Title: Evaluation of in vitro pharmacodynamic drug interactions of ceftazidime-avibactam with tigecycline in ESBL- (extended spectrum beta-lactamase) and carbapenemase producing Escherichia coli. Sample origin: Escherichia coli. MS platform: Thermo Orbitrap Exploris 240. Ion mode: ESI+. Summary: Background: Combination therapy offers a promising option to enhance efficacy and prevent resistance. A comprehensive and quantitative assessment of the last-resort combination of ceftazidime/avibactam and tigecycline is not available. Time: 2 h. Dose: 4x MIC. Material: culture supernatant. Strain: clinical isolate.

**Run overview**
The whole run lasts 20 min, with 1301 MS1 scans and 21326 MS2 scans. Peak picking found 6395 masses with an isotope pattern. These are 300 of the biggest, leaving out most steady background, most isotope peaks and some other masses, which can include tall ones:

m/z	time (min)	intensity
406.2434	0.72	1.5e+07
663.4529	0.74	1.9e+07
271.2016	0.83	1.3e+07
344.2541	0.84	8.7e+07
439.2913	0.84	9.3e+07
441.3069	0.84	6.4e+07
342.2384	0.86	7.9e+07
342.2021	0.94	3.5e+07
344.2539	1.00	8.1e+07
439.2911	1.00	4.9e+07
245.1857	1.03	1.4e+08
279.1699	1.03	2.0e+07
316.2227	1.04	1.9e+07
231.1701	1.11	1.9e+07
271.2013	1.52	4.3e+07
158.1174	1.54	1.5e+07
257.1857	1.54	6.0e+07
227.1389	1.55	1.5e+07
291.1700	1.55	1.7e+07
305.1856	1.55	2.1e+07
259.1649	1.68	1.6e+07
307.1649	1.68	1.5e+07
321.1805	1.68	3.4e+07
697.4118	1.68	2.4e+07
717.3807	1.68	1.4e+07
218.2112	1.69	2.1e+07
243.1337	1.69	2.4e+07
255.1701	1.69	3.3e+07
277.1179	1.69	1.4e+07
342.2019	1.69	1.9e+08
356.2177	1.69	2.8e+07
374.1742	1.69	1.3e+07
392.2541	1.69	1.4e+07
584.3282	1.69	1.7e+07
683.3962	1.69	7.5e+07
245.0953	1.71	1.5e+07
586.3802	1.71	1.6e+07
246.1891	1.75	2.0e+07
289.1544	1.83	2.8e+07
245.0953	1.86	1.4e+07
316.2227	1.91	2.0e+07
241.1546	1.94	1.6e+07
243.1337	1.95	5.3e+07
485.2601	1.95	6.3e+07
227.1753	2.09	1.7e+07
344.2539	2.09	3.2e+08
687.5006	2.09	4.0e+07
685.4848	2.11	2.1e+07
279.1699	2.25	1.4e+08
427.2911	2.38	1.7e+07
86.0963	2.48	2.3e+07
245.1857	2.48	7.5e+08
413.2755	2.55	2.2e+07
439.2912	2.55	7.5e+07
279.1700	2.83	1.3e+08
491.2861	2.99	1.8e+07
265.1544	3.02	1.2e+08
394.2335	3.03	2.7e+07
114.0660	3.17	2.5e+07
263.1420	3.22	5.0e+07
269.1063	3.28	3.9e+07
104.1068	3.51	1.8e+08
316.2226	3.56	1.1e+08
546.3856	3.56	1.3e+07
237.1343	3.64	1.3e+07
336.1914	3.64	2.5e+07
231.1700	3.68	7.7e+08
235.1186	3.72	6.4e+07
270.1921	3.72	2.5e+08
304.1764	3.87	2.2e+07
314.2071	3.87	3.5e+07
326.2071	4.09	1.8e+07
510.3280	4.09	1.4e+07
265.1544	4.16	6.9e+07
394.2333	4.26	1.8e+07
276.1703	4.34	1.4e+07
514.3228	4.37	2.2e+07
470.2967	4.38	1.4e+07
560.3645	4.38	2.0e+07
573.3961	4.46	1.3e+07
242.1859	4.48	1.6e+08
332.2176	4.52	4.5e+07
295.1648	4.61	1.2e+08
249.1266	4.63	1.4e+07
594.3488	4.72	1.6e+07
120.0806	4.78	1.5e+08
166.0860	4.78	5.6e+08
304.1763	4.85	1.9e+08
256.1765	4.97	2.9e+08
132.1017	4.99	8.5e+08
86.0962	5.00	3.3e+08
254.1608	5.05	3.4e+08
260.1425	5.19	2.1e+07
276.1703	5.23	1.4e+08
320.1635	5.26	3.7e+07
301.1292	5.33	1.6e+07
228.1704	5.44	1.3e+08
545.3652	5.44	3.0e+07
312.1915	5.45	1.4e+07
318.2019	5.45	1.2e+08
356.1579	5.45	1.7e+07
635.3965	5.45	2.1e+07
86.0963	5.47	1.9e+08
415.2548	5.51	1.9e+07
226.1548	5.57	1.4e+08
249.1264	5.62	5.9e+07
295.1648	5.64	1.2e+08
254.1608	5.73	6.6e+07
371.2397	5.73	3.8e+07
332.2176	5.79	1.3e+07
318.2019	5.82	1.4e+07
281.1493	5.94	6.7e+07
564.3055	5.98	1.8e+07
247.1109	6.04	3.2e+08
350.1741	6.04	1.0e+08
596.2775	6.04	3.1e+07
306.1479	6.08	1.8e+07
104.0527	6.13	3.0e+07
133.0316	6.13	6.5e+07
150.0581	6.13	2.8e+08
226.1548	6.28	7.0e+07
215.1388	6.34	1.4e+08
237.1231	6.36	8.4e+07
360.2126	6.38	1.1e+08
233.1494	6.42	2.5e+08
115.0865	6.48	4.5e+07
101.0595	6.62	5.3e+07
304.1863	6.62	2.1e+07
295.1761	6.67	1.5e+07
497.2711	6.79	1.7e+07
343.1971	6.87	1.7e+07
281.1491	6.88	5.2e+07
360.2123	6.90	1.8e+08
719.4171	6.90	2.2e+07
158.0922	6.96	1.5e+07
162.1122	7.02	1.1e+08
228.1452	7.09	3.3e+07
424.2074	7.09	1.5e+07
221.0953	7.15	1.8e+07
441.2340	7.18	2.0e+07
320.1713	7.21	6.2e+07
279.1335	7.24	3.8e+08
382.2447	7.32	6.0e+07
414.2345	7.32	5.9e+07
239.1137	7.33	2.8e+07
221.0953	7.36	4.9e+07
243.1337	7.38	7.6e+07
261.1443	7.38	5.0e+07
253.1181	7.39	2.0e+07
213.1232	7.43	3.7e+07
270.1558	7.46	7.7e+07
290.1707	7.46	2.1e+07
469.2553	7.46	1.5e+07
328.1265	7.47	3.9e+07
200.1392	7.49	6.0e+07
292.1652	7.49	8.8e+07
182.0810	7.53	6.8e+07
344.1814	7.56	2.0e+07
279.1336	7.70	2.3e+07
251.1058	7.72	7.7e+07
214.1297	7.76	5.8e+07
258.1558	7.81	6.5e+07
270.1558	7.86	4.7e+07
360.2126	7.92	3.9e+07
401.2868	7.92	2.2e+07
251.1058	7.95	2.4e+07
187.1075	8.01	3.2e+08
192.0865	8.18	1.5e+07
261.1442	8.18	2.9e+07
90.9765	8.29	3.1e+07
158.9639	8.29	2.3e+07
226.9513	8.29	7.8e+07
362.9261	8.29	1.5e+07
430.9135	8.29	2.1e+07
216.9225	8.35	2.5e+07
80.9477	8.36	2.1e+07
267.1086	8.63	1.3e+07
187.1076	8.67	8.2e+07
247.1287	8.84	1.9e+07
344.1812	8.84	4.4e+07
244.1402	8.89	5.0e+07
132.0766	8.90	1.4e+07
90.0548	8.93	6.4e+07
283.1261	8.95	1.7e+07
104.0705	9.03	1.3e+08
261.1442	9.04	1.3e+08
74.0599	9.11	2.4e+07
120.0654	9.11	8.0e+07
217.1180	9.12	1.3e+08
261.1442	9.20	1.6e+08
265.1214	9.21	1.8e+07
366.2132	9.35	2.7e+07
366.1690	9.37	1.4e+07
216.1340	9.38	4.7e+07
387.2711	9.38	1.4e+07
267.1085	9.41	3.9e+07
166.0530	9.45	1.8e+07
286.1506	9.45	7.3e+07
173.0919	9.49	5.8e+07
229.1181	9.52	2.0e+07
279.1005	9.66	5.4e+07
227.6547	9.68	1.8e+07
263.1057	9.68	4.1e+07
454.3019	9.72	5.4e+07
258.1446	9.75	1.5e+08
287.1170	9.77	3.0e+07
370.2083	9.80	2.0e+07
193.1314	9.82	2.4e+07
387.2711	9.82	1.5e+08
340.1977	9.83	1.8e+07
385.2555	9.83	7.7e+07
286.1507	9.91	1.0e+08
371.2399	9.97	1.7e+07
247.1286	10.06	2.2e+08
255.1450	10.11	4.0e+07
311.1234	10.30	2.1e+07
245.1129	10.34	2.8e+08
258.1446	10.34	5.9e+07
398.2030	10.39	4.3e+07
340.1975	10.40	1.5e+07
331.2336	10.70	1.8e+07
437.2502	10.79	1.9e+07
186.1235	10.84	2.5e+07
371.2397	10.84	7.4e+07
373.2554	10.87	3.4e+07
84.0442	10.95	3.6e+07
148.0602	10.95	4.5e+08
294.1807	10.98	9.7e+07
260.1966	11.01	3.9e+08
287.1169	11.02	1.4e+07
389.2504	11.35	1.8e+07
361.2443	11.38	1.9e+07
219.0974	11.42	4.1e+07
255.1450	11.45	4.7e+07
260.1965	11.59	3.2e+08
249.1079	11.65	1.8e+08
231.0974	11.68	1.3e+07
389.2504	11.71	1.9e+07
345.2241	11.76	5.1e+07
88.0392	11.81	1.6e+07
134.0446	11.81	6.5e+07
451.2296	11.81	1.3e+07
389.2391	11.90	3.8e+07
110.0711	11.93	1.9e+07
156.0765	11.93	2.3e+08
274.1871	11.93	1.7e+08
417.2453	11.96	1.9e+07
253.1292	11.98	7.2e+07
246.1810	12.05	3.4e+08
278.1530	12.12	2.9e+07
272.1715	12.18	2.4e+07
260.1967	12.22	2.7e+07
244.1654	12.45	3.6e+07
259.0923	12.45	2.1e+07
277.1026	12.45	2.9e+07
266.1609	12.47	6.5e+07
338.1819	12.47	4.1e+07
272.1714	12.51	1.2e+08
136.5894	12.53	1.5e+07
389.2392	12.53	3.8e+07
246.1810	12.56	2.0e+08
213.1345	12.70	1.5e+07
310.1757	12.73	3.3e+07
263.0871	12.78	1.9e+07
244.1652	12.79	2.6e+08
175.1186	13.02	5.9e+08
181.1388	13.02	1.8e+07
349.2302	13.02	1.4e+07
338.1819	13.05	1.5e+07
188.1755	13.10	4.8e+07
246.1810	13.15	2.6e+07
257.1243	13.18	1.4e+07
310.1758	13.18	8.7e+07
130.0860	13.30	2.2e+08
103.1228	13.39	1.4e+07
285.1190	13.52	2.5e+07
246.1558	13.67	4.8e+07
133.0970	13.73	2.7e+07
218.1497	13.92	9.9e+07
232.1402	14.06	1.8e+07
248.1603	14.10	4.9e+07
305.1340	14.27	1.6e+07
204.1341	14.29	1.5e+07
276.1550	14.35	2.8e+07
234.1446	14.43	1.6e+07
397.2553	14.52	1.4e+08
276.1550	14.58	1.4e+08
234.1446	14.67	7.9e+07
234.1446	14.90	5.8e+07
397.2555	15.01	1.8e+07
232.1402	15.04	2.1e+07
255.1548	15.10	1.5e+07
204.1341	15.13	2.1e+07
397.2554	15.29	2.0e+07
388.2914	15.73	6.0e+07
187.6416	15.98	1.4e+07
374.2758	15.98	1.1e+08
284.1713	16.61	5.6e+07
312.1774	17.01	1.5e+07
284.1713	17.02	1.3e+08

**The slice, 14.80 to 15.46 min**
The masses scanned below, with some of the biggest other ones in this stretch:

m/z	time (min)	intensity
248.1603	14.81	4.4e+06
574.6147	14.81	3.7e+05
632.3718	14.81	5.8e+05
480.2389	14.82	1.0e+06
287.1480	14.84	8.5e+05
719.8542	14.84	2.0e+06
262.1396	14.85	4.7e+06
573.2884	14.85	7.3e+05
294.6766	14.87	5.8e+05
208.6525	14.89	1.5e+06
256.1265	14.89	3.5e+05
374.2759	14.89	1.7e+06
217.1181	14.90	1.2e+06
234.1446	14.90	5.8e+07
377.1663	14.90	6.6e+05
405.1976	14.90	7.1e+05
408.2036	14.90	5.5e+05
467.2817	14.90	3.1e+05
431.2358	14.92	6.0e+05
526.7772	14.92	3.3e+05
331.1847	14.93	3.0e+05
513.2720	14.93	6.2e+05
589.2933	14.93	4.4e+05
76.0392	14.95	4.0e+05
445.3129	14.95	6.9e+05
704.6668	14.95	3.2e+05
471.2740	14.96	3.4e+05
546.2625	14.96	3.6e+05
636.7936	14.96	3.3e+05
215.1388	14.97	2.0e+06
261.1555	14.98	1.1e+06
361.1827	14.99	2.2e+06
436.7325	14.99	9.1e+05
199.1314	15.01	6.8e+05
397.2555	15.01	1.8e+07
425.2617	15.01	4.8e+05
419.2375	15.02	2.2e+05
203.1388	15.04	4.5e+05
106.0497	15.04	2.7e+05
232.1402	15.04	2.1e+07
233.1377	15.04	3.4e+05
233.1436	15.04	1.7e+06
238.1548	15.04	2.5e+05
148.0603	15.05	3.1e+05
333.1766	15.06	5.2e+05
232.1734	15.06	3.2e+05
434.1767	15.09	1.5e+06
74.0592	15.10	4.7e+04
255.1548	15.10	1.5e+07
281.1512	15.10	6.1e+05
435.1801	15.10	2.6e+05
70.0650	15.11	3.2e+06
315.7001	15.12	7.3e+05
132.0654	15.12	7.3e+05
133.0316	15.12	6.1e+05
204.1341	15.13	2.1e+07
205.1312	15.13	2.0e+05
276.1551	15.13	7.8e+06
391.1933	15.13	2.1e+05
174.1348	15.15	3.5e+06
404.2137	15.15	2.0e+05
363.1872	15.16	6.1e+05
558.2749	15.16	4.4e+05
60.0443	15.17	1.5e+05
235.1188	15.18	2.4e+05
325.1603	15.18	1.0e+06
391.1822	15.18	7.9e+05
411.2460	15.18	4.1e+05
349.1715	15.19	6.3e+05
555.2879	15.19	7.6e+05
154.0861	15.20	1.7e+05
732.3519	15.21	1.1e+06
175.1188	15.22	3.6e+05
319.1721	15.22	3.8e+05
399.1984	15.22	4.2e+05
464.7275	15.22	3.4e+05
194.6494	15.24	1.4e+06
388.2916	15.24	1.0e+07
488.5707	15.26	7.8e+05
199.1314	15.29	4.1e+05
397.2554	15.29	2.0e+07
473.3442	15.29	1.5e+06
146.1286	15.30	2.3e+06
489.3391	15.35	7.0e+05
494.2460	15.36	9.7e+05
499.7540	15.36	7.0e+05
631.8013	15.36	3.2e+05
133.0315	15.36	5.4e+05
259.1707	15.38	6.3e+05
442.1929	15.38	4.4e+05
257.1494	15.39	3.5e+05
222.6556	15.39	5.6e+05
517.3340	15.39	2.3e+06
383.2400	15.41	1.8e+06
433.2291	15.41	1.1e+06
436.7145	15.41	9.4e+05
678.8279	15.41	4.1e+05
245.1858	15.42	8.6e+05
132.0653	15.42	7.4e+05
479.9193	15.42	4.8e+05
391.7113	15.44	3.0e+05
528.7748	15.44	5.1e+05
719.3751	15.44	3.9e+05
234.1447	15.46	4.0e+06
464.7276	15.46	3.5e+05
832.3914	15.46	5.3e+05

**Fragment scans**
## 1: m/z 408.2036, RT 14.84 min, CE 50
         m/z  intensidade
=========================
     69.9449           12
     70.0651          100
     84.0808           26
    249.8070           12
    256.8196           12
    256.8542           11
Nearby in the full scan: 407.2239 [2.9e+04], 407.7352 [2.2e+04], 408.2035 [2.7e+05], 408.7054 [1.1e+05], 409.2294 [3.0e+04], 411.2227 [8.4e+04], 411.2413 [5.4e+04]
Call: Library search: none. No formula scored well. Fragments with one fitting formula: 84.0808 C5H10N+, 70.0651 C4H8N+. Often a marker: 84.0808 (lysine or pipecolate immonium), 70.0651 (proline immonium); isomers are possible.

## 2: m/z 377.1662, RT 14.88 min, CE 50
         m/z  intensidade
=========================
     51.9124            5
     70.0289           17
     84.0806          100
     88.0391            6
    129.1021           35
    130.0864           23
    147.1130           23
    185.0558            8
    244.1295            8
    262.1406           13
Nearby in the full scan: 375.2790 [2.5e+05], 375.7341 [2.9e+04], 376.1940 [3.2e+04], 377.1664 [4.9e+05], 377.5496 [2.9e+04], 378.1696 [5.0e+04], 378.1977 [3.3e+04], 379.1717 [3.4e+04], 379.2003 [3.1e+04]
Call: Ion C14H25N4O8+, likely [M+H]+ of C14H24N4O8; structure open. Estimated probability 0.99.
Peak formulas, by exact mass:
244.1295 C10H18N3O4+
185.0558 C7H9N2O4+
147.1130 C6H15N2O2+
130.0864 C6H12NO2+
129.1021 C6H13N2O+
88.0391 C3H6NO2+
84.0806 C5H10N+
70.0289 C3H4NO+

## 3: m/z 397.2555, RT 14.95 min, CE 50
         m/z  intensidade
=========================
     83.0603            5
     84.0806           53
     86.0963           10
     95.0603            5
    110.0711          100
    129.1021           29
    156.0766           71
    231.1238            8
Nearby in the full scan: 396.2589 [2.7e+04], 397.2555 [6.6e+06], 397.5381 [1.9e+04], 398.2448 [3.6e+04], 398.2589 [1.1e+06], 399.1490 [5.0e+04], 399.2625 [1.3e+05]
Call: Tentatively CC(C)CC(NC(=O)C(Cc1cnc[nH]1)NC(=O)C(N)CCCCN)C(=O)O or a related isomer (C18H32N6O4, [M+H]+). Estimated probability 0.53. Likely class: Polypeptides.
Peak formulas, by exact mass:
156.0766 C6H10N3O2+
129.1021 C6H13N2O+
110.0711 C5H8N3+
95.0603 C5H7N2+
86.0963 C5H12N+
84.0806 C5H10N+
83.0603 C4H7N2+

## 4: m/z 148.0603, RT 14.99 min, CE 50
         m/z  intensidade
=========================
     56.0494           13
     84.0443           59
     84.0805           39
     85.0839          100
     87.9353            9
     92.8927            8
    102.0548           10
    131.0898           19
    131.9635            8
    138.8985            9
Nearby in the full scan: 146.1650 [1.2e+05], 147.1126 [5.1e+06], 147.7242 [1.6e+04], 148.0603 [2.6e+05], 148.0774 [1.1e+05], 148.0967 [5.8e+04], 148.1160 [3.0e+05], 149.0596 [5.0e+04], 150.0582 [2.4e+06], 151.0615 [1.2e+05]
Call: Ion formula C5H10NO4+; adduct and structure open. May be an in-source fragment. The spectrum may be mixed.

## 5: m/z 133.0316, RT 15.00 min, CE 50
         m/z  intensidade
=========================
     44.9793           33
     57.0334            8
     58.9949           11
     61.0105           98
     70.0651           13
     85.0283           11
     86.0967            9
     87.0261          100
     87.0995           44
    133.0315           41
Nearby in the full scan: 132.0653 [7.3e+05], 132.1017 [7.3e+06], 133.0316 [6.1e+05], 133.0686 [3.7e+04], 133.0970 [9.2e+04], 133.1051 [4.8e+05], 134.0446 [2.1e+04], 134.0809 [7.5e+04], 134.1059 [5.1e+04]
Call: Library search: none. No formula scored well. Neutral losses: CH2O2 to 87.0261. Fragments with one fitting formula: 85.0283 C4H5O2+, 57.0334 C3H5O+. The spectrum may be mixed.

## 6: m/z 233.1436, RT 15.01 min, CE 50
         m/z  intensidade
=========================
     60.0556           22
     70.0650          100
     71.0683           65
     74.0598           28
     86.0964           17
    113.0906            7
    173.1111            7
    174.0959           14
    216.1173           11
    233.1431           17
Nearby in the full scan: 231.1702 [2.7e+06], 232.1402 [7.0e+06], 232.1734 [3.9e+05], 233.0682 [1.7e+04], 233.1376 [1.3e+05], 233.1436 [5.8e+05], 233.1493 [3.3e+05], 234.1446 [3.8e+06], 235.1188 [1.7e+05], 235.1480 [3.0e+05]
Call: Tentatively Arginylglycine, N=C(N)NCCCC(N)C(=O)NCC(=O)O or a related isomer (C8H17N5O3, [M+H]+). Estimated probability 0.58. Likely class: Carboxylic acids and derivatives. The selected precursor is its M+1 isotope peak.

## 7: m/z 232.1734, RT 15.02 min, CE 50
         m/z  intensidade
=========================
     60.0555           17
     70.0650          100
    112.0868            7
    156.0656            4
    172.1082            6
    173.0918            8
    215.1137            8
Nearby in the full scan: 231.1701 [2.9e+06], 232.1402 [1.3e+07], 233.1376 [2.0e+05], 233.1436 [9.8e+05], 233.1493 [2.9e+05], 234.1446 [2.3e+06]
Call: Ion C11H23N2O3+, likely [M+H]+ of C11H22N2O3; structure open. Estimated probability 0.81. Likely class: Carboxylic acids and derivatives. The selected precursor is its M+1 isotope peak. The spectrum may be mixed.

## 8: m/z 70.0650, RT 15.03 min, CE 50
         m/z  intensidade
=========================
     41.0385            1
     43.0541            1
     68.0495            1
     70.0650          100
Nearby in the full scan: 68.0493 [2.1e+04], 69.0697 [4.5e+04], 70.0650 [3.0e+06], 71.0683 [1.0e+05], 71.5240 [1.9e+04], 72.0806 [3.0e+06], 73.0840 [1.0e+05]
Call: Ion formula C4H8N+; adduct and structure open. Estimated probability 0.99.
Peak formulas, by exact mass:
70.0650 C4H8N+ precursor
43.0541 C3H7+ loss of HCN
41.0385 C3H5+ loss of CH3N

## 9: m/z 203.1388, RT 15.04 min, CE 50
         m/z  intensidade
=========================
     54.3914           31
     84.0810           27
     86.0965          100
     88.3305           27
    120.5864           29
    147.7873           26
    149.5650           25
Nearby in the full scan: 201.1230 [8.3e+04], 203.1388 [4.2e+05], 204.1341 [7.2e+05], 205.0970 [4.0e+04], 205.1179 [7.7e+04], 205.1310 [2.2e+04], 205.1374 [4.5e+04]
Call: Ion C9H19N2O3+, likely [M+H]+ of C9H18N2O3; structure open. Some main peaks are unassigned, so the spectrum may be mixed.

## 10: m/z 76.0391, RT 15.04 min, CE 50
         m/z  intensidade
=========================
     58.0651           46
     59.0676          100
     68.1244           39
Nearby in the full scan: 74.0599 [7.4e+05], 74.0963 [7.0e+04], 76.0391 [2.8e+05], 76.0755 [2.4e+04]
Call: Tentative composition C2H6NO2+. Some main peaks are unassigned, so the spectrum may be mixed.

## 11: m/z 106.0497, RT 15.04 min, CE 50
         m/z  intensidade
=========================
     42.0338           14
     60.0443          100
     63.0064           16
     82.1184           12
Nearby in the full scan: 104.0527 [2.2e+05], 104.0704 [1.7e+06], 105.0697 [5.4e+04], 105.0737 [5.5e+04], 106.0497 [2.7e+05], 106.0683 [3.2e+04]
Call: Tentatively SERINE, NC(CO)C(=O)O (C3H7NO3, [M+H]+). Estimated probability 0.51. Likely class: Carboxylic acids and derivatives.
Chance of each structure for C3H7NO3 [M+H]+:
0.51 SERINE, NC(CO)C(=O)O
0.49 something else
Peak formulas, by exact mass:
60.0443 C2H6NO+ loss of CH2O2
42.0338 C2H4N+ loss of CH2O2 + H2O

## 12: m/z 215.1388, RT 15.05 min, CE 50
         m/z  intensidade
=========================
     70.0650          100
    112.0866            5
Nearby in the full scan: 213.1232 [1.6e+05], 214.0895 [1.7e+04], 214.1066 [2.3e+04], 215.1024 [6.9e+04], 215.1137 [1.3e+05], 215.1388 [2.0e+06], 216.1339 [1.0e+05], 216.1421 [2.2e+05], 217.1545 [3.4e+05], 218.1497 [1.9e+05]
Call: [M+H]+ of C10H18N2O3; probably H-Pro-Val-OH, CC(C)C(NC(=O)C1CCCN1)C(=O)O or a near isomer. Estimated probability 0.77. Likely class: Carboxylic acids and derivatives.
Peak formulas, by exact mass:
70.0650 C4H8N+

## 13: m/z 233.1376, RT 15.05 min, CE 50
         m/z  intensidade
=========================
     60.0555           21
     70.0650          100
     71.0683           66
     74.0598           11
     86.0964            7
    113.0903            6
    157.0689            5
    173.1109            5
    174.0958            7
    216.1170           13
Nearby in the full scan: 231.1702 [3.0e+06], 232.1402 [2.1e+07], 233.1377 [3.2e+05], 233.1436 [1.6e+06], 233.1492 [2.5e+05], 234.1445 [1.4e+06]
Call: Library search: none. No formula scored well. Fragments with one fitting formula: 86.0964 C5H12N+, 74.0598 C3H8NO+, 70.0650 C4H8N+. Often a marker: 70.0650 (proline immonium); isomers are possible. The spectrum may be mixed.

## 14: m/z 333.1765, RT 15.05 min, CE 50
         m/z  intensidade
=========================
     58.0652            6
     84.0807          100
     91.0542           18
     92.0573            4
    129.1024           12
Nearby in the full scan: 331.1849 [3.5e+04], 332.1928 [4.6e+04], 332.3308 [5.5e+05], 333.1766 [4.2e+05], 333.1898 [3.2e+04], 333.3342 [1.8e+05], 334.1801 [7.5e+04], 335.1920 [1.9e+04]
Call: Ion C13H25N4O6+, likely [M+H]+ of C13H24N4O6; structure open. Estimated probability 0.84.
Peak formulas, by exact mass:
129.1024 C6H13N2O+
91.0542 C7H7+
84.0807 C5H10N+
58.0652 C3H8N+

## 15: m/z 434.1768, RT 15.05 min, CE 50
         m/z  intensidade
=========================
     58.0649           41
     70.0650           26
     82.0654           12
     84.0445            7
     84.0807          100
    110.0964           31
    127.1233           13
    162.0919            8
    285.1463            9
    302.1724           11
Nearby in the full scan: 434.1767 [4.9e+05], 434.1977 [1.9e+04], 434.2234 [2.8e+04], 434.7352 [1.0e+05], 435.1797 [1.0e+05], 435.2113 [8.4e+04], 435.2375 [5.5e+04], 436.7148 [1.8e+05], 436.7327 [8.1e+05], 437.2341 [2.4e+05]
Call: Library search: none. Formula candidates: C17H28N3O10+, score 0.63. If right, neutral C17H27N3O10, [M+H]+. If C17H28N3O10+: peaks explained: 162.0919 C10H12NO+, 127.1233 C7H15N2+, 110.0964 C7H12N+, 84.0807 C5H10N+, 84.0445 C4H6NO+, 82.0654 C5H8N+, 70.0650 C4H8N+, 58.0649 C3H8N+.

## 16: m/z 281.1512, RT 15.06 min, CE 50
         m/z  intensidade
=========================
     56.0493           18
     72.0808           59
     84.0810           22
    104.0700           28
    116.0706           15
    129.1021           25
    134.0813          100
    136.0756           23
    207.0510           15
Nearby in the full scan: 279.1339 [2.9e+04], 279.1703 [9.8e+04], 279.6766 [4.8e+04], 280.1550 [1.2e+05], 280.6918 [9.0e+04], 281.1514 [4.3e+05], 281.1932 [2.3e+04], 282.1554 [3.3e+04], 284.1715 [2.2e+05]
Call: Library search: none. No formula scored well. Fragments with one fitting formula: 136.0756 C8H10NO+, 134.0813 C5H12NO3+, 129.1021 C6H13N2O+, 116.0706 C5H10NO2+, 84.0810 C5H10N+, 72.0808 C4H10N+, 56.0493 C3H6N+. Often a marker: 136.0756 (tyrosine immonium), 84.0810 (lysine or pipecolate immonium); isomers are possible.

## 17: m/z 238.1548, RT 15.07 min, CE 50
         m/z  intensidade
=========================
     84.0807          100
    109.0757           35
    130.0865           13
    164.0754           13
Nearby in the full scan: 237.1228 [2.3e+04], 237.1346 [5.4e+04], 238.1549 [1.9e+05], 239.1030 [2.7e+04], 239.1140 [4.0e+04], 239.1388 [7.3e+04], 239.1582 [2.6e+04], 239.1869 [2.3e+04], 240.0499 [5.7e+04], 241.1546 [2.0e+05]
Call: Ion C12H20N3O2+, likely [M+H]+ of C12H19N3O2; structure open. Estimated probability 0.90.
Peak formulas, by exact mass:
130.0865 C6H12NO2+
109.0757 C6H9N2+
84.0807 C5H10N+

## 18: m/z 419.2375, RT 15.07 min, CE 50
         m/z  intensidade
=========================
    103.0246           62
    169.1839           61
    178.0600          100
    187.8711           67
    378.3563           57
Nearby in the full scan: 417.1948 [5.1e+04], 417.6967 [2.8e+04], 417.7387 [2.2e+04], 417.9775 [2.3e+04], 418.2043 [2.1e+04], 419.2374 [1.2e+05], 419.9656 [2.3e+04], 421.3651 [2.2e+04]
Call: Appears at about the same time as scan 3, and together they fit one molecule, C18H32N6O4, as [M+H]+ there and [M+Na]+ here. That would make the ion C18H32N6NaO4+.

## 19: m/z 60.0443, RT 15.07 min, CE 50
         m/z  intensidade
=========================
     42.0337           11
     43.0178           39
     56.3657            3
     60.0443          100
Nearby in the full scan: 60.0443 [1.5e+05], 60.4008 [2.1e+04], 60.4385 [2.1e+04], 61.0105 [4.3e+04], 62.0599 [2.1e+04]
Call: Tentatively Acetamide, CC(N)=O or a related isomer (C2H5NO, [M+H]+). Estimated probability 0.52. Likely class: Carboximidic acids and derivatives.
Chance of each structure for C2H5NO [M+H]+:
0.48 Acetamide, CC(N)=O
0.52 something else
Peak formulas, by exact mass:
60.0443 C2H6NO+ precursor
43.0178 C2H3O+ loss of NH3
42.0337 C2H4N+ loss of H2O

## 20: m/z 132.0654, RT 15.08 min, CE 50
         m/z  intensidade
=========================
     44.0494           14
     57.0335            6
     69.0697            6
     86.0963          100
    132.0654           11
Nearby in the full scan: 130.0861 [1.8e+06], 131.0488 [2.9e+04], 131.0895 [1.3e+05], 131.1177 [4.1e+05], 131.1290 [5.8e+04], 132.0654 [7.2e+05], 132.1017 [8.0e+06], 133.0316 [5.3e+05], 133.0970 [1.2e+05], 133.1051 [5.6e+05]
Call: Ion formula C5H10NO3+; adduct and structure open. Some main peaks are unassigned, so the spectrum may be mixed. The spectrum may be mixed.

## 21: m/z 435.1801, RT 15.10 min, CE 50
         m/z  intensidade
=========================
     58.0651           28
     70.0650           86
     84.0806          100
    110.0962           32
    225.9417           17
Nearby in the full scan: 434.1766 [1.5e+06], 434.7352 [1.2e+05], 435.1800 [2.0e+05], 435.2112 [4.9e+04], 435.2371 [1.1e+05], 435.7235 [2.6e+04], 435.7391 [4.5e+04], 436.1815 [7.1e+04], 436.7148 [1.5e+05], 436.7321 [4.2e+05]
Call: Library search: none. No formula scored well. Fragments with one fitting formula: 110.0962 C7H12N+, 84.0806 C5H10N+, 70.0650 C4H8N+, 58.0651 C3H8N+. Often a marker: 84.0806 (lysine or pipecolate immonium), 70.0650 (proline immonium); isomers are possible. The spectrum may be mixed.

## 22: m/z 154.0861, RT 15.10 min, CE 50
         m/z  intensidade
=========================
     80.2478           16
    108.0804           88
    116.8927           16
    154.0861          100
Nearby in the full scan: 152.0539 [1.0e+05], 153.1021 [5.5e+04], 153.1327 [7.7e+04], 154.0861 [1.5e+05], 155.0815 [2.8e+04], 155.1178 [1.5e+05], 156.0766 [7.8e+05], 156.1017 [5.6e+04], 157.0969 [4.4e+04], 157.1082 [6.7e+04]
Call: Ion C8H12NO2+, likely [M+H]+ of C8H11NO2; structure open. A better scan would help confirm this. Estimated probability 0.84.
Chance of each structure for C8H11NO2 [M+H]+:
0.07 3-propylidene-Delta1-pyrroline-5-carboxylic acid, CCC=C1C=NC(C(=O)O)C1
0.03 O=C(O)C1CC2CCC=C2N1
0.90 something else
Peak formulas, by exact mass:
154.0861 C8H12NO2+ precursor
108.0804 C7H10N+ loss of CH2O2

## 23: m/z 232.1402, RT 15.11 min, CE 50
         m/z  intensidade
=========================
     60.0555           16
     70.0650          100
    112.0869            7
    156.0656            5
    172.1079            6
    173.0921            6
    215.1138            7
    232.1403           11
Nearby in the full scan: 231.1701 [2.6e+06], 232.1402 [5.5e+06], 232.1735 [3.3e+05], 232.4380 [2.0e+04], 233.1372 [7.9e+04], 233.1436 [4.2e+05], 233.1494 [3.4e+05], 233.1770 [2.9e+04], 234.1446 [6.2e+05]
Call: Tentatively Gly-Arg, N=C(N)NCCCC(NC(=O)CN)C(=O)O or a related isomer (C8H17N5O3, [M+H]+). Estimated probability 0.62. Likely class: Carboxylic acids and derivatives.
Peak formulas, by exact mass:
232.1403 C8H18N5O3+ precursor
215.1138 C8H15N4O3+ loss of NH3
173.0921 C7H13N2O3+ loss of CH5N3
172.1079 C7H14N3O2+ loss of CH4N2O
112.0869 C5H10N3+
70.0650 C4H8N+

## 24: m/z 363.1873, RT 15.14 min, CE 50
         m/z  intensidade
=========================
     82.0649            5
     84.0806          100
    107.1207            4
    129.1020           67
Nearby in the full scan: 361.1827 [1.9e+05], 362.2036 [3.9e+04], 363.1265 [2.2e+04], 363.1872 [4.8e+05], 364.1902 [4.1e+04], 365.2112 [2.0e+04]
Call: Tentative composition C14H27N4O7+. Estimated probability 0.54.
Chance of each structure for C14H26N4O7 [M+H]+:
0.11 Lys-Ser-Glu, NCCCCC(N)C(=O)NC(CO)C(=O)NC(CCC(=O)O)C(=O)O
0.04 Ser-Glu-Lys, NCCCCC(NC(=O)C(CCC(=O)O)NC(=O)C(N)CO)C(=O)O
0.04 Glu-Lys-Ser, NCCCCC(NC(=O)C(N)CCC(=O)O)C(=O)NC(CO)C(=O)O
0.03 Lys-Asp-Thr, CC(O)C(NC(=O)C(CC(=O)O)NC(=O)C(N)CCCCN)C(=O)O
0.78 something else
Peak formulas, by exact mass:
129.1020 C6H13N2O+
84.0806 C5H10N+
82.0649 C5H8N+

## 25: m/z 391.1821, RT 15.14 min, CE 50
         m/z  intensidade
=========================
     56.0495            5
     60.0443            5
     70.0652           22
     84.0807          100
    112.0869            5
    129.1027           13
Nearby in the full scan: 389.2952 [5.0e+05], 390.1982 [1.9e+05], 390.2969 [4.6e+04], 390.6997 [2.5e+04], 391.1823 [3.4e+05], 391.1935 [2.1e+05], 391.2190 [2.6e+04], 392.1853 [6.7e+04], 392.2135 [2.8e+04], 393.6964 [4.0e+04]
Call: Ion C15H27N4O8+, likely [M+H]+ of C15H26N4O8; structure open. Estimated probability 0.96.
Chance of each structure for C15H26N4O8 [M+H]+:
0.14 Lys-Asp-Glu, NCCCCC(N)C(=O)NC(CC(=O)O)C(=O)NC(CCC(=O)O)C(=O)O
0.06 Lys-Glu-Asp, NCCCCC(N)C(=O)NC(CCC(=O)O)C(=O)NC(CC(=O)O)C(=O)O
0.80 something else
Peak formulas, by exact mass:
129.1027 C6H13N2O+
112.0869 C5H10N3+
84.0807 C5H10N+
70.0652 C4H8N+
60.0443 C2H6NO+
56.0495 C3H6N+

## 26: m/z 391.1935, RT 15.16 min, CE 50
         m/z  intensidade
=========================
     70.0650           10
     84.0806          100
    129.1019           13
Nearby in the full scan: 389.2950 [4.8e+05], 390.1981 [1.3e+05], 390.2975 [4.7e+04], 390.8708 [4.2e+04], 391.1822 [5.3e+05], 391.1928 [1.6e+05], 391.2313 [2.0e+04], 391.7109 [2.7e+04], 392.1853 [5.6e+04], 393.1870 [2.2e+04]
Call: Tentative composition C14H27N6O7+. Estimated probability 0.50. The spectrum may be mixed.
Peak formulas, by exact mass:
129.1019 C6H13N2O+
84.0806 C5H10N+
70.0650 C4H8N+

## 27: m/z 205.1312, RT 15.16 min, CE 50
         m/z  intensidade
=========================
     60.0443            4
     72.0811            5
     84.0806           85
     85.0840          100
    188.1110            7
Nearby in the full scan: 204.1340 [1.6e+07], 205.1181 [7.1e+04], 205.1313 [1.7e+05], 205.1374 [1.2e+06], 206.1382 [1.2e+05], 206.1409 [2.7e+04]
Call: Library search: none. No formula scored well. Fragments with one fitting formula: 84.0806 C5H10N+, 72.0811 C4H10N+. Often a marker: 84.0806 (lysine or pipecolate immonium); isomers are possible. The spectrum may be mixed.

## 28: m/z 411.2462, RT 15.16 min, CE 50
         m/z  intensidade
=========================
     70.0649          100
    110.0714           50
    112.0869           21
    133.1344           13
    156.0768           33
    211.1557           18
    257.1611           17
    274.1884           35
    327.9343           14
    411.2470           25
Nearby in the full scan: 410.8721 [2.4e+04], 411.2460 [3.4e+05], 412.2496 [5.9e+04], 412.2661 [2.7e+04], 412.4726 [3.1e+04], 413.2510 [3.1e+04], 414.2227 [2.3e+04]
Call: Tentatively CC(C)C(NC(=O)C(N)CCCN=C(N)N)C(=O)NC(Cc1cnc[nH]1)C(=O)O or a related isomer (C17H30N8O4, [M+H]+). Estimated probability 0.67. Likely class: Polypeptides.
Peak formulas, by exact mass:
411.2470 C17H31N8O4+ precursor
257.1611 C11H21N4O3+
211.1557 C10H19N4O+
156.0768 C6H10N3O2+
133.1344 C6H17N2O+
112.0869 C5H10N3+
110.0714 C5H8N3+
70.0649 C4H8N+

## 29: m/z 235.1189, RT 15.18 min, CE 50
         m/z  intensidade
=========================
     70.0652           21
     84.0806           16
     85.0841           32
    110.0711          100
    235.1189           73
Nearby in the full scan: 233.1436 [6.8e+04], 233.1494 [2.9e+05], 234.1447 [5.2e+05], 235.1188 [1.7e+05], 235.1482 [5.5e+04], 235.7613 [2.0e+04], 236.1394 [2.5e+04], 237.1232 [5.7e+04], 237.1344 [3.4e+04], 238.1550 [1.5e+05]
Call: [M+H]+ of C11H14N4O2, probably Cyclo(his-pro), O=C1C(Cc2cnc[nH]2)N=C(O)C2CCCN12. Estimated probability 0.84. Likely class: Carboxylic acids and derivatives.
Chance of each structure for C11H14N4O2 [M+H]+:
0.84 Cyclo(his-pro), O=C1C(Cc2cnc[nH]2)N=C(O)C2CCCN12
0.16 something else
Peak formulas, by exact mass:
235.1189 C11H15N4O2+ precursor
110.0711 C5H8N3+ histidine immonium
84.0806 C5H10N+
70.0652 C4H8N+ pyrrolinium (proline/pyrrolidine immonium)

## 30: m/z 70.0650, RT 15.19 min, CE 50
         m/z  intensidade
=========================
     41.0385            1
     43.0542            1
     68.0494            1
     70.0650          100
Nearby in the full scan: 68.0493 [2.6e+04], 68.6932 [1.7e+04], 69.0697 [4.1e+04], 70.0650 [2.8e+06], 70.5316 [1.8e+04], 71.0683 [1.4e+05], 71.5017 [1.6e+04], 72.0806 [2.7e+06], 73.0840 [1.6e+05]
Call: Ion formula C4H8N+; adduct and structure open. Estimated probability 0.99.
Peak formulas, by exact mass:
70.0650 C4H8N+ precursor
43.0542 C3H7+ loss of HCN
41.0385 C3H5+ loss of CH3N

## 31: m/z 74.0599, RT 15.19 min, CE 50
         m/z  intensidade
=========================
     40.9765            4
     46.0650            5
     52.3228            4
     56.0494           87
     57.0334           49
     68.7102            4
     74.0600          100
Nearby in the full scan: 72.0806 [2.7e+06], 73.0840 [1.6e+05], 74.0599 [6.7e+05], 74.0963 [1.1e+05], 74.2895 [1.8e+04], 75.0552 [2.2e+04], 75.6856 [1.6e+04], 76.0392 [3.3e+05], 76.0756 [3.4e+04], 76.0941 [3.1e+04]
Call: Ion C3H8NO+, likely [M+H]+ of C3H7NO; structure open. Estimated probability 0.89.
Chance of each structure for C3H7NO [M+H]+:
0.39 Aminoacetone, CC(=O)CN
0.09 Propanamide, CCC(N)=O
0.03 2-aminoprop-2-en-1-ol, C=C(N)CO
0.49 something else
Peak formulas, by exact mass:
74.0600 C3H8NO+ precursor
57.0334 C3H5O+ loss of NH3
56.0494 C3H6N+ loss of H2O
46.0650 C2H8N+ loss of CO

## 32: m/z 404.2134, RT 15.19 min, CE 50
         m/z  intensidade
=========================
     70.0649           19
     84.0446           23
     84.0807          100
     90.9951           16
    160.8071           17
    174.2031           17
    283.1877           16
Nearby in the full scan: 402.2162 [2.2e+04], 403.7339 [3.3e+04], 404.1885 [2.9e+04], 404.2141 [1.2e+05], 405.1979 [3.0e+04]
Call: Ion formula C16H30N5O7+; adduct and structure open. This ion alone may not settle the call. Estimated probability 0.92.
Peak formulas, by exact mass:
84.0807 C5H10N+
84.0446 C4H6NO+
70.0649 C4H8N+

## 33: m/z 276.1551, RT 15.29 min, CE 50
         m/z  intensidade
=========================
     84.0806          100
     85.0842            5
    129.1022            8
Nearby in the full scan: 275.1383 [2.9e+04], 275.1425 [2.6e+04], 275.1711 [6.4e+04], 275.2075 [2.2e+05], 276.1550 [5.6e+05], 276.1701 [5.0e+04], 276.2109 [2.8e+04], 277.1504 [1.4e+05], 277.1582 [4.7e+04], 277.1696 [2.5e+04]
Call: Tentatively lysylglutamic acid, NCCCCC(N)C(=O)NC(CCC(=O)O)C(=O)O or a related isomer (C11H21N3O5, [M+H]+). Estimated probability 0.53. Likely class: Carboxylic acids and derivatives.
Peak formulas, by exact mass:
129.1022 C6H13N2O+
84.0806 C5H10N+

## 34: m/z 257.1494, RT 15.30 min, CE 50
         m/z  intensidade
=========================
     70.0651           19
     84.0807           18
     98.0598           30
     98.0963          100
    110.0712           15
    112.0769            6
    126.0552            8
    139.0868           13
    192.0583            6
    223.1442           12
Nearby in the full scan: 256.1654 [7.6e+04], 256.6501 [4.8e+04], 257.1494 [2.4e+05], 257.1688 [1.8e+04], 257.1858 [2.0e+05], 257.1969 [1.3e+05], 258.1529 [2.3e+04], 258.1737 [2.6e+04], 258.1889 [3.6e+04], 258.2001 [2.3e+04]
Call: Ion C12H21N2O4+, likely [M+H]+ of C12H20N2O4; structure open. Estimated probability 0.73. Likely class: Carboxylic acids and derivatives. The spectrum may be mixed.
Chance of each structure for C12H20N2O4 [M+H]+:
0.10 CCC(C)C(NC(=O)CN1CCCC1=O)C(=O)O
0.06 CC(C)CC(NC(=O)C1CCCN1C=O)C(=O)O (in silico)
0.05 CCC(C)C(NC(=O)C1CCCN1C=O)C(=O)O (in silico)
0.03 CC(C)CC(NC(=O)CN1CCCC1=O)C(=O)O
0.76 something else
Peak formulas, by exact mass:
139.0868 C7H11N2O+
126.0552 C6H8NO2+
98.0963 C6H12N+
98.0598 C5H8NO+
84.0807 C5H10N+
70.0651 C4H8N+

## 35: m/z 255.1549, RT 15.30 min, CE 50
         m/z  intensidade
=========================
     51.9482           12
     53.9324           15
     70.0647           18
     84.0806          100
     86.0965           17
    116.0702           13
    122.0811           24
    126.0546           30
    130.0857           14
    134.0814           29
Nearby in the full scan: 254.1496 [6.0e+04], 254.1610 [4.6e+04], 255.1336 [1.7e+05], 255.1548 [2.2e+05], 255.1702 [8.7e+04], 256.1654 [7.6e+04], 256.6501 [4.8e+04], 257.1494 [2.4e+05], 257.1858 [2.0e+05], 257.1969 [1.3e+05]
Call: Ion C9H23N2O6+, likely [M+H]+ of C9H22N2O6; structure open. A better scan would help confirm this. Estimated probability 0.81. The spectrum may be mixed.
Chance of each structure for C9H22N2O6 [M+H]+:
0.11 OCC(CO)(CO)NCNC(CO)(CO)CO (in silico)
0.03 OCC(CO)N(CO)CN(CO)C(CO)CO (in silico)
0.86 something else
Peak formulas, by exact mass:
134.0814 C5H12NO3+
130.0857 C6H12NO2+
126.0546 C6H8NO2+
122.0811 C4H12NO3+
116.0702 C5H10NO2+
86.0965 C5H12N+
84.0806 C5H10N+
70.0647 C4H8N+

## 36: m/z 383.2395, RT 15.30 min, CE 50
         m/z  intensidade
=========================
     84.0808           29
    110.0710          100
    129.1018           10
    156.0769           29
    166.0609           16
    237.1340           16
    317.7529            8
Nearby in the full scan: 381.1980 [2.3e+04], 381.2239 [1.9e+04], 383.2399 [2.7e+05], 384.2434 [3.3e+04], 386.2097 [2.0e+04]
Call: Tentatively CC(C)C(NC(=O)C(N)CCCCN)C(=O)NC(Cc1cnc[nH]1)C(=O)O or a related isomer (C17H30N6O4, [M+H]+). Estimated probability 0.59. Likely class: Polypeptides.
Peak formulas, by exact mass:
237.1340 C11H17N4O2+
166.0609 C7H8N3O2+
156.0769 C6H10N3O2+
129.1018 C6H13N2O+
110.0710 C5H8N3+
84.0808 C5H10N+

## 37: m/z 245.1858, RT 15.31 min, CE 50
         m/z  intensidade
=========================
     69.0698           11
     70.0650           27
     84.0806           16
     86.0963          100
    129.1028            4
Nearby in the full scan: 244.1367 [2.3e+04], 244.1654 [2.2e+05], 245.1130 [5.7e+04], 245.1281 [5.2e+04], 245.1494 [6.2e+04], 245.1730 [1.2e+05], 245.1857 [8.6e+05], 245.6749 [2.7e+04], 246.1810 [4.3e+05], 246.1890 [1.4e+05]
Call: Tentatively H-Leu-Ile-OH, CCC(C)C(NC(=O)C(N)CC(C)C)C(=O)O or a related isomer (C12H24N2O3, [M+H]+). Estimated probability 0.57. Likely class: Carboxylic acids and derivatives.
Peak formulas, by exact mass:
129.1028 C6H13N2O+
86.0963 C5H12N+
84.0806 C5H10N+
70.0650 C4H8N+
69.0698 C5H9+

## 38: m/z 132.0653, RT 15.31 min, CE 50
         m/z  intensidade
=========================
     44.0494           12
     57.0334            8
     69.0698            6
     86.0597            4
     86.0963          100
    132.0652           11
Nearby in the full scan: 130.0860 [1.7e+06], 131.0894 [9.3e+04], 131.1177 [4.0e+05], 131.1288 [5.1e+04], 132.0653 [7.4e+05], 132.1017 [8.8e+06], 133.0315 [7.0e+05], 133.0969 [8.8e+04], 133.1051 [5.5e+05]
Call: Ion formula C5H10NO3+; adduct and structure open. Some main peaks are unassigned, so the spectrum may be mixed. The spectrum may be mixed.

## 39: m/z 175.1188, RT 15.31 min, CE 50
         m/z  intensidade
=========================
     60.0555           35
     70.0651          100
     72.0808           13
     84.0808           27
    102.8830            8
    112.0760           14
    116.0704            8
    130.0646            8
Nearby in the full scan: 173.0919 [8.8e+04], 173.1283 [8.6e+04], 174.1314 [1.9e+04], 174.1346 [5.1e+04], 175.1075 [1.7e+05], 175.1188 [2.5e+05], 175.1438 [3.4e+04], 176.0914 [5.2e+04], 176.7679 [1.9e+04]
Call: Tentatively Arginine, NC(N)=NCCCC(N)C(=O)O (C6H14N4O2, [M+H]+). Estimated probability 0.68. Likely class: Carboxylic acids and derivatives. A better scan would help confirm this.
Chance of each structure for C6H14N4O2 [M+H]+:
0.68 Arginine, NC(N)=NCCCC(N)C(=O)O
0.32 something else
Peak formulas, by exact mass:
116.0704 C5H10NO2+ loss of CH5N3
84.0808 C5H10N+ loss of CH5N3O2
72.0808 C4H10N+
70.0651 C4H8N+

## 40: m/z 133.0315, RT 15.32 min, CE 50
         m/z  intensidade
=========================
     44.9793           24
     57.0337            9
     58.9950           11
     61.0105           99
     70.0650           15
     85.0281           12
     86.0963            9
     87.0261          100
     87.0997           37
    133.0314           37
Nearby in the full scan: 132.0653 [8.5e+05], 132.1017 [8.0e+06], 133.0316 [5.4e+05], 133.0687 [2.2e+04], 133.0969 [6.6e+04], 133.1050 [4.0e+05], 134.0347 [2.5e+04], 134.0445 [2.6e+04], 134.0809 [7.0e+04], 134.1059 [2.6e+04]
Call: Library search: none. No formula scored well. Neutral losses: CH2O2 to 87.0261, CH4S to 85.0281. Fragments with one fitting formula: 85.0281 C4H5O2+, 57.0337 C3H5O+.

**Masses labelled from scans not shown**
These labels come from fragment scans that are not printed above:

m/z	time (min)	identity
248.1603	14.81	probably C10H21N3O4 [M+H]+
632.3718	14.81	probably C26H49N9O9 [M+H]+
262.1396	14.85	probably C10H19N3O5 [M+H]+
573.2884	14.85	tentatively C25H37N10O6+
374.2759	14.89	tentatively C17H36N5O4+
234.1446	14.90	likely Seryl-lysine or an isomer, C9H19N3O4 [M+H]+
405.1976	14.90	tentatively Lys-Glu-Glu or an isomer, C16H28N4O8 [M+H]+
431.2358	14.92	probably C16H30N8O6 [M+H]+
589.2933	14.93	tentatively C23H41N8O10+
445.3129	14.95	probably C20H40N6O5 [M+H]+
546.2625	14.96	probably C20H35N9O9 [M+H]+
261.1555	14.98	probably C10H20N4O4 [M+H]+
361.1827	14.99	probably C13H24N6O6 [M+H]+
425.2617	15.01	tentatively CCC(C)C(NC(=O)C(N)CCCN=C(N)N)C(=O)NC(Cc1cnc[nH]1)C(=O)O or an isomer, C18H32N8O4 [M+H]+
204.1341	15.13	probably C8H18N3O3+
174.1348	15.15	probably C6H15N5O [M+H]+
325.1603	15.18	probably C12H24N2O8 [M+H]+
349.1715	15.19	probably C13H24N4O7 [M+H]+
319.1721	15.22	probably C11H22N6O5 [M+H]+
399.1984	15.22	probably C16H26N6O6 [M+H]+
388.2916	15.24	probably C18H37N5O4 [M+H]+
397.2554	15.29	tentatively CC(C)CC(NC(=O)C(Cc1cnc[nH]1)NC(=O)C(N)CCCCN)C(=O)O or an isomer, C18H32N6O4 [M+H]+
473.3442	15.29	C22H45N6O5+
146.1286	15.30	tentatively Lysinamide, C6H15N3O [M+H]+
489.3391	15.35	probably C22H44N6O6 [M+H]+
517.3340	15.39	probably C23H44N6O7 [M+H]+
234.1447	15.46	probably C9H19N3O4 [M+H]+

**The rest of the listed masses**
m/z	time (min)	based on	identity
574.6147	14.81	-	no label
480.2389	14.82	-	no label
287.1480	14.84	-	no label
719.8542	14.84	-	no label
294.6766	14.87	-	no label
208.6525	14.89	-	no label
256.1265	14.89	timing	probably [M+Na]+ of the molecule that gives 234.1446 (likely Seryl-lysine or an isomer)
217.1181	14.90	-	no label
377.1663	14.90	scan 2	probably C14H24N4O8 [M+H]+
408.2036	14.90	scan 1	no label
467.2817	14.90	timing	probably [2M+H]+ of the molecule that gives 234.1446 (likely Seryl-lysine or an isomer)
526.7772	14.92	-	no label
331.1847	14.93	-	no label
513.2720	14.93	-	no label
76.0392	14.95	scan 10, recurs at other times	tentatively C2H6NO2+ (the spectrum may be mixed) (perhaps background, or a peak's tail)
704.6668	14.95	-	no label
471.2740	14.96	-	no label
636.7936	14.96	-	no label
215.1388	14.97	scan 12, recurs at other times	likely H-Pro-Val-OH or an isomer, C10H18N2O3 [M+H]+ (perhaps background, or a peak's tail)
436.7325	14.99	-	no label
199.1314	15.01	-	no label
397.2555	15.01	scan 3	tentatively CC(C)CC(NC(=O)C(Cc1cnc[nH]1)NC(=O)C(N)CCCCN)C(=O)O or an isomer, C18H32N6O4 [M+H]+
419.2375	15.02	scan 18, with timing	probably [M+Na]+ of the molecule that gives 397.2555 (C18H32N6O4)
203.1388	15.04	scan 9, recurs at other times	probably C9H18N2O3 [M+H]+ (the spectrum may be mixed) (perhaps background, or a peak's tail)
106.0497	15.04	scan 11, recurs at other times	tentatively SERINE, C3H7NO3 [M+H]+ (perhaps background, or a peak's tail)
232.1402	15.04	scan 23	tentatively Gly-Arg or an isomer, C8H17N5O3 [M+H]+
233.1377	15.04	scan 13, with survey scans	probably an isotope peak of 232.1402
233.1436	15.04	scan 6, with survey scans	probably an isotope peak of 232.1402
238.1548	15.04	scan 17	probably C12H19N3O2 [M+H]+
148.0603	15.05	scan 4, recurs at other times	probably C5H10NO4+ (the spectrum may be mixed) (perhaps background, or a peak's tail)
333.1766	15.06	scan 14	probably C13H24N4O6 [M+H]+
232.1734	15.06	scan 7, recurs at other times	perhaps an isotope peak of C11H23N2O3+ (perhaps background, or a peak's tail)
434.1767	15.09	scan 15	no label
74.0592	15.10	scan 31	probably C3H7NO [M+H]+
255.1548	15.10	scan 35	probably C9H22N2O6 [M+H]+ (the spectrum may be mixed)
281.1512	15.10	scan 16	no label
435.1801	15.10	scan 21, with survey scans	probably an isotope peak of 434.1767
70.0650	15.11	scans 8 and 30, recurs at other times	C4H8N+ (perhaps background, or a peak's tail)
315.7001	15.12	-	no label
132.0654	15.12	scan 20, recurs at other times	probably C5H10NO3+ (the spectrum may be mixed) (perhaps background, or a peak's tail)
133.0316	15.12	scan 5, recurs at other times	no label (perhaps background, or a peak's tail)
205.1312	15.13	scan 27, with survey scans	probably an isotope peak of 204.1341
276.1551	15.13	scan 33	tentatively lysylglutamic acid or an isomer, C11H21N3O5 [M+H]+
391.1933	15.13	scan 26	tentatively C14H27N6O7+ (the spectrum may be mixed)
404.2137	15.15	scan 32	probably C16H30N5O7+
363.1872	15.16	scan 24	tentatively C14H27N4O7+
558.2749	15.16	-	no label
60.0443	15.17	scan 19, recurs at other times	tentatively Acetamide or an isomer, C2H5NO [M+H]+ (perhaps background, or a peak's tail)
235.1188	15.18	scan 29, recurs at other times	likely Cyclo(his-pro), C11H14N4O2 [M+H]+ (perhaps background, or a peak's tail)
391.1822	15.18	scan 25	probably C15H26N4O8 [M+H]+
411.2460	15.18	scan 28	tentatively CC(C)C(NC(=O)C(N)CCCN=C(N)N)C(=O)NC(Cc1cnc[nH]1)C(=O)O or an isomer, C17H30N8O4 [M+H]+
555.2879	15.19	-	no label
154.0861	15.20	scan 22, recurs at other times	probably C8H11NO2 [M+H]+ (perhaps background, or a peak's tail)
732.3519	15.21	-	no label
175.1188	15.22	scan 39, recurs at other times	tentatively Arginine, C6H14N4O2 [M+H]+ (perhaps background, or a peak's tail)
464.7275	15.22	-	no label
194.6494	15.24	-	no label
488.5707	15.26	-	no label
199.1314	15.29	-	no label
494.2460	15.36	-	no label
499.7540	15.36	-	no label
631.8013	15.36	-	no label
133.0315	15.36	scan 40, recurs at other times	no label (perhaps background, or a peak's tail)
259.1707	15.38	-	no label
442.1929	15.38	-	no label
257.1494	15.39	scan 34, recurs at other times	probably C12H20N2O4 [M+H]+ (the spectrum may be mixed) (perhaps background, or a peak's tail)
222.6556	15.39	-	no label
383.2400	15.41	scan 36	tentatively CC(C)C(NC(=O)C(N)CCCCN)C(=O)NC(Cc1cnc[nH]1)C(=O)O or an isomer, C17H30N6O4 [M+H]+
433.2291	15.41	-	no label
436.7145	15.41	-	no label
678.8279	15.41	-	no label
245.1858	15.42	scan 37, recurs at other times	tentatively H-Leu-Ile-OH or an isomer, C12H24N2O3 [M+H]+ (perhaps background, or a peak's tail)
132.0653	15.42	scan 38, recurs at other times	probably C5H10NO3+ (the spectrum may be mixed) (perhaps background, or a peak's tail)
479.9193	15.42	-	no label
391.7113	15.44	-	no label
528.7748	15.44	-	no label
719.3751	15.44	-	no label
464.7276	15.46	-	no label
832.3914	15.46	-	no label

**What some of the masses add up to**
- At 14.90 min, 3 masses probably come from one molecule, likely Seryl-lysine or an isomer (C9H19N3O4): 234.1446 [M+H]+, 256.1265 [M+Na]+ and 467.2817 [2M+H]+.
- At 15.01 min, 2 masses probably come from one molecule, tentatively CC(C)CC(NC(=O)C(Cc1cnc[nH]1)NC(=O)C(N)CCCCN)C(=O)O or an isomer (C18H32N6O4): 397.2555 [M+H]+ and 419.2375 [M+Na]+.